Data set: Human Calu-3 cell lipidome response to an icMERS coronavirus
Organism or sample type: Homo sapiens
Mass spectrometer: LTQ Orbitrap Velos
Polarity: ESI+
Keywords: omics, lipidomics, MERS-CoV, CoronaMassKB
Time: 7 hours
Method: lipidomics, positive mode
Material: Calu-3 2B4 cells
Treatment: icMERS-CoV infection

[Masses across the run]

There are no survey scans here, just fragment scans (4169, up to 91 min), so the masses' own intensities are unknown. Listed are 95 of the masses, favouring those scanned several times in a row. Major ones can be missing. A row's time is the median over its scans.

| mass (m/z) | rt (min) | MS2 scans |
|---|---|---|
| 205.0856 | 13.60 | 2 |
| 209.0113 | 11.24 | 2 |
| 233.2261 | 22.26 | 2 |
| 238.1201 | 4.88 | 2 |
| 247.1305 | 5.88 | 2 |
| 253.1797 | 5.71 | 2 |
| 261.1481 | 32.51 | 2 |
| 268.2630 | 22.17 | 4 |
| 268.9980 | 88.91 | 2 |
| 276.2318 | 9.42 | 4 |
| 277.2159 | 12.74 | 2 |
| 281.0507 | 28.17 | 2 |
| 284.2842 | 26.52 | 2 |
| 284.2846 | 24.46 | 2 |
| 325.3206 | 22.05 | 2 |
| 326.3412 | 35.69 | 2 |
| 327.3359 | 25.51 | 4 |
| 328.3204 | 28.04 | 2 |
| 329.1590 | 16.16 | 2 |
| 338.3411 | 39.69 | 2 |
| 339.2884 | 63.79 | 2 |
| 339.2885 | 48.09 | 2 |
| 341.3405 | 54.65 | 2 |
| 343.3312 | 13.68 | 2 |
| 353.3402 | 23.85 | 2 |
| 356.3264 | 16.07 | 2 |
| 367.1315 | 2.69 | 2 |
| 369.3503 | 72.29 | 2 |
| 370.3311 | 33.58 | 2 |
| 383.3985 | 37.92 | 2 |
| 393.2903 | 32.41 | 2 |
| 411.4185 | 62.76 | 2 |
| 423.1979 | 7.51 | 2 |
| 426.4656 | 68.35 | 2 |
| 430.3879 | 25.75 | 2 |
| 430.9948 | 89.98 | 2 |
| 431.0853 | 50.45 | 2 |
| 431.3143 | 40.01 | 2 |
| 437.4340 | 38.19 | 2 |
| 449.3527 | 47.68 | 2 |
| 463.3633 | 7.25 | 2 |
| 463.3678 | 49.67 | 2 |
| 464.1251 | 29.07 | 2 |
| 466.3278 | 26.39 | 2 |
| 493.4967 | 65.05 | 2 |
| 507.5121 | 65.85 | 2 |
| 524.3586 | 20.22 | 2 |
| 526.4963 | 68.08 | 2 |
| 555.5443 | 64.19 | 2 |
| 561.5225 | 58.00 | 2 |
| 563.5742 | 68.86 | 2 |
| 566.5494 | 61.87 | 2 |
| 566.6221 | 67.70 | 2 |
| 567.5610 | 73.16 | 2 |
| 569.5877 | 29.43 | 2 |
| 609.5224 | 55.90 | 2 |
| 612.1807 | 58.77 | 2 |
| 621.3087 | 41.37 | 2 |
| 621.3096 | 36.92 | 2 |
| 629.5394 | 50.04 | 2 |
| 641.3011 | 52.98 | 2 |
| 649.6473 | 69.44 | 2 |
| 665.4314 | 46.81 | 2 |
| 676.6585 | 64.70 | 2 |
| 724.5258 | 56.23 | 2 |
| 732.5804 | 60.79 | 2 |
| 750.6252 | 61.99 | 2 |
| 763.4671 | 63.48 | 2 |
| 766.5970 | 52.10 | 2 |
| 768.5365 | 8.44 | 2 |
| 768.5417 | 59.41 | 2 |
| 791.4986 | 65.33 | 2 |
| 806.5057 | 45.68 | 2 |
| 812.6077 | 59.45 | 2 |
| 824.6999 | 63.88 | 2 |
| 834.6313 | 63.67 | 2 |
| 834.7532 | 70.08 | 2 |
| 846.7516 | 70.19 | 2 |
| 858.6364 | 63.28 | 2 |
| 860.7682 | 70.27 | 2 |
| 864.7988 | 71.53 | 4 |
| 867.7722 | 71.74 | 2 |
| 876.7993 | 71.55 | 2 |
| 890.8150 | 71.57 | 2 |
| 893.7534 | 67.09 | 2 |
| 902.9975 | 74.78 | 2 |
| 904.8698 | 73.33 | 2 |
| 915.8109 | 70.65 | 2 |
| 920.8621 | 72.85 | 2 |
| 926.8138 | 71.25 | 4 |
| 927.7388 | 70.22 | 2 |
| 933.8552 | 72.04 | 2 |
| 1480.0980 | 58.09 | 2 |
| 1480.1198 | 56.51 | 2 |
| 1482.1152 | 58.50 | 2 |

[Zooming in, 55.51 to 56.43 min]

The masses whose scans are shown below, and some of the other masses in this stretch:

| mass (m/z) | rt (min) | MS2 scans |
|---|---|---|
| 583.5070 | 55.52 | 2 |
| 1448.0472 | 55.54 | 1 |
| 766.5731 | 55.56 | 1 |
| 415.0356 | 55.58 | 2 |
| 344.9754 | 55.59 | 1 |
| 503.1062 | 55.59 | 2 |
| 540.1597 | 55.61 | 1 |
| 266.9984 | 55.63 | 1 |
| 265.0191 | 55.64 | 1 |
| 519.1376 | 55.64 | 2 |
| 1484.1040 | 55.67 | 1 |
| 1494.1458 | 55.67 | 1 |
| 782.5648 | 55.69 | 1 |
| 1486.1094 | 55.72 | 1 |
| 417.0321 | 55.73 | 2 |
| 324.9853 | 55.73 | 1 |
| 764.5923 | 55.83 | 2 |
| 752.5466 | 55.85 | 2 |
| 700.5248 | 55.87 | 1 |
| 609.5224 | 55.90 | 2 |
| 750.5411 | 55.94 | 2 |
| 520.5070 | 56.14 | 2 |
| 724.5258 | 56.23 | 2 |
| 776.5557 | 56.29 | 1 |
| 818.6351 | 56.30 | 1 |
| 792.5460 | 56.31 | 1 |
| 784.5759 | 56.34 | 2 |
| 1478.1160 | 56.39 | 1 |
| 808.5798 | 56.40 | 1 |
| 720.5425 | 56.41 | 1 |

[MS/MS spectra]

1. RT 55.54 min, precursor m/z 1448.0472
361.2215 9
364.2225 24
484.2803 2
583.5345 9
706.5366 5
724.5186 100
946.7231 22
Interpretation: Tentative composition C82H149N2O14P2+. Another ion of the same compound would help confirm this. Some main peaks are unassigned, so the spectrum may be mixed.

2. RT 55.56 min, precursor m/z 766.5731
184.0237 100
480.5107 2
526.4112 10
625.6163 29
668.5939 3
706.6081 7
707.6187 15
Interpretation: Tentative composition C44H81NO7P+.

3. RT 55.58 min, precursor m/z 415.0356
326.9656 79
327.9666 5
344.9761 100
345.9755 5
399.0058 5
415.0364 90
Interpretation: Likely inorganic or metal-containing ion.

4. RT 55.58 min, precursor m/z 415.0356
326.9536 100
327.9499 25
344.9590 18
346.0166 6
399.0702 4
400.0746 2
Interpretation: Likely inorganic or metal-containing ion. A better scan would help confirm this.

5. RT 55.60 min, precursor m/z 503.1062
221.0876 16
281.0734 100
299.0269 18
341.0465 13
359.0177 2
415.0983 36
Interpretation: Likely siloxane background ion. A better scan would help confirm this.

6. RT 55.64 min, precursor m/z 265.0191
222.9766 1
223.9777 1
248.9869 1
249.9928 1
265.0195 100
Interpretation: Likely inorganic or metal-containing ion.

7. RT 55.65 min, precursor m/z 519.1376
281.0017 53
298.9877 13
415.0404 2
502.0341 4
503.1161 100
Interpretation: Likely siloxane background ion. A better scan would help confirm this.

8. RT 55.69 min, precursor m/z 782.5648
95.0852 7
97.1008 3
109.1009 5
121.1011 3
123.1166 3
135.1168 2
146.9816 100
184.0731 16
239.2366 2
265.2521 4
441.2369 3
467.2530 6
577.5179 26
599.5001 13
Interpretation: Probably PC 34:1, C42H82NO8P, as [M+Na]+.
Peak formulas, by exact mass: 95.0852: C7H11+ | 109.1009: C8H13+ | 146.9816: C2H5NaO4P+ | 467.2530: C23H41NaO6P+

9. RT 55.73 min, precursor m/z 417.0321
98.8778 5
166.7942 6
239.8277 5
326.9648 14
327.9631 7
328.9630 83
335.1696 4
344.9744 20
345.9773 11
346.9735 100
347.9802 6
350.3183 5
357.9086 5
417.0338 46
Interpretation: Likely inorganic or metal-containing ion.

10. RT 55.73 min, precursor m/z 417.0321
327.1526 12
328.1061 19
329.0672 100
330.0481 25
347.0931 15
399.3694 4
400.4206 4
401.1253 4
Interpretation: Likely inorganic or metal-containing ion. A better scan would help confirm this.

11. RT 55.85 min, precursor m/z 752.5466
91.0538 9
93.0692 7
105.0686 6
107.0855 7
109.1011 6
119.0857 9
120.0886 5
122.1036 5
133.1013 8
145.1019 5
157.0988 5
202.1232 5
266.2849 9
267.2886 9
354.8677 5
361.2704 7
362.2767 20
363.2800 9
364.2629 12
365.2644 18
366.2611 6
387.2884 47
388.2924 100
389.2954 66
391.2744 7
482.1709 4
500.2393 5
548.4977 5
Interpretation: By mass alone: 133.1013 C10H13+, 119.0857 C9H11+, 109.1011 C8H13+, 107.0855 C8H11+, 93.0692 C7H9+, 91.0538 C7H7+.

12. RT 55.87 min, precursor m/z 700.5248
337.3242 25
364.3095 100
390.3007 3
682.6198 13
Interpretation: The ion is C39H75NO7P+. Likely class: Glycerophospholipids. A better scan would help confirm this.

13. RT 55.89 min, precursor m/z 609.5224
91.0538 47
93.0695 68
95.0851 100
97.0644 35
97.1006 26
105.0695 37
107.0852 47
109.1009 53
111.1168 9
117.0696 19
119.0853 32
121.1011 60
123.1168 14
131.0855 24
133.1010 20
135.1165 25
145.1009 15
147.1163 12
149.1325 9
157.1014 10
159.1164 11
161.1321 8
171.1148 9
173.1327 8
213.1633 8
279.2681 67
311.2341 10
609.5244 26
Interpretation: Candidate ion formulas, none certain: C41H69O3+ 0.83. The first would be C41H68O3 as [M+H]+. If C41H69O3+: assigned ions: 279.2681 C19H35O+, 213.1633 C16H21+, 173.1327 C13H17+, 161.1321 C12H17+, 159.1164 C12H15+, 157.1014 C12H13+, 149.1325 C11H17+, 147.1163 C11H15+, 145.1009 C11H13+, 135.1165 C10H15+, 133.1010 C10H13+, 131.0855 C10H11+, 123.1168 C9H15+, 121.1011 C9H13+, 119.0853 C9H11+, 117.0696 C9H9+, 111.1168 C8H15+, 109.1009 C8H13+, 107.0852 C8H11+, 105.0695 C8H9+, 97.1006 C7H13+, 97.0644 C6H9O+, 95.0851 C7H11+, 93.0695 C7H9+, 91.0538 C7H7+.

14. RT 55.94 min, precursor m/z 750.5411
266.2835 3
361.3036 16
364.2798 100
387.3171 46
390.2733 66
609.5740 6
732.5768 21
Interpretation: The ion is C43H77NO7P+. A better scan would help confirm this.

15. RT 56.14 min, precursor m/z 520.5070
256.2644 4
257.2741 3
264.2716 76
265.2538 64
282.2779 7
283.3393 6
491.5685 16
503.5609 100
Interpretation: Tentative composition C34H66NO2+. Some main peaks are unassigned, so the spectrum may be mixed.

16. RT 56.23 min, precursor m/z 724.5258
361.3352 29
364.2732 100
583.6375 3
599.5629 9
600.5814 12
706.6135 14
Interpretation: The ion is C41H75NO7P+. Likely class: Glycerophospholipids. A better scan would help confirm this.
Peak formulas, by exact mass: 361.3352: C24H43NO+•

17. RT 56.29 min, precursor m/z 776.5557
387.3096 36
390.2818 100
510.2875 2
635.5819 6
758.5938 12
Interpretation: Tentative composition C45H79NO7P+. A better scan would help confirm this.

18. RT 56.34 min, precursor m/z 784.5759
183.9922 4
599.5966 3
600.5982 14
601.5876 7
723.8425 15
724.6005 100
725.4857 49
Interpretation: Tentative composition C42H82NNaO8P+. What was isolated is the M+2 isotope of that ion.

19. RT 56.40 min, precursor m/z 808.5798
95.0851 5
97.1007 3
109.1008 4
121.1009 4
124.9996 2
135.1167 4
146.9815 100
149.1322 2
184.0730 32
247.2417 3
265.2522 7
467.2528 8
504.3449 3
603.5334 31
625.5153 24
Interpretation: Tentatively the lipid PC 36:2 (C44H84NO8P, [M+Na]+). A better scan would help confirm this.
Peak formulas, by exact mass: 95.0851: C7H11+ | 135.1167: C10H15+ | 146.9815: C2H5NaO4P+ | 265.2522: C18H33O+ | 467.2528: C23H41NaO6P+

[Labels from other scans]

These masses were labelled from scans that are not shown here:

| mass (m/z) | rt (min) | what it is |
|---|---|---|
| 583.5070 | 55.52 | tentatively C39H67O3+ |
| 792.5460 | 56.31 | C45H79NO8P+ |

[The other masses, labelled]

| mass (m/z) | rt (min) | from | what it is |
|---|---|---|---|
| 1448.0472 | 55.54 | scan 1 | tentatively C82H149N2O14P2+ (the spectrum may be mixed) |
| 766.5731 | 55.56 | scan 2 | tentatively C44H81NO7P+ |
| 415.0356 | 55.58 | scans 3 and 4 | probably an inorganic or metal-containing ion |
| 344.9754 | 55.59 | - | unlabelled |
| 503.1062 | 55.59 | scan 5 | probably a siloxane background ion |
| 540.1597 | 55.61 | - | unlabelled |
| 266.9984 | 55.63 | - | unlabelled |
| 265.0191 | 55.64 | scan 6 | probably an inorganic or metal-containing ion |
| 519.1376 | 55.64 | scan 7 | probably a siloxane background ion |
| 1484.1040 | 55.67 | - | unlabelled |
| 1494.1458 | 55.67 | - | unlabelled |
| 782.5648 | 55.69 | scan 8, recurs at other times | likely PC 34:1, C42H82NO8P [M+Na]+ (perhaps background, or a peak's tail) |
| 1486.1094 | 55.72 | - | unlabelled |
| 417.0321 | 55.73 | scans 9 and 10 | probably an inorganic or metal-containing ion |
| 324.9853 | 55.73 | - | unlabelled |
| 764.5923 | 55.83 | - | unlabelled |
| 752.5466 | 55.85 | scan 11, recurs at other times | unlabelled (perhaps background, or a peak's tail) |
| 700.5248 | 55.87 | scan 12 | probably C39H75NO7P+ |
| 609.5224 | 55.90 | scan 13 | unlabelled |
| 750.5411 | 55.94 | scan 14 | probably C43H77NO7P+ |
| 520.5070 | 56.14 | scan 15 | tentatively C34H66NO2+ (the spectrum may be mixed) |
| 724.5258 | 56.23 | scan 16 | probably C41H75NO7P+ |
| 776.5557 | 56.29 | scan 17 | tentatively C45H79NO7P+ |
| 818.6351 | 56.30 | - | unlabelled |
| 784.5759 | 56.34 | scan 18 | perhaps an isotope peak of C42H82NNaO8P+ |
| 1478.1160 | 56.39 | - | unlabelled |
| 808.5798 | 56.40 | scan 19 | tentatively PC 36:2, C44H84NO8P [M+Na]+ |
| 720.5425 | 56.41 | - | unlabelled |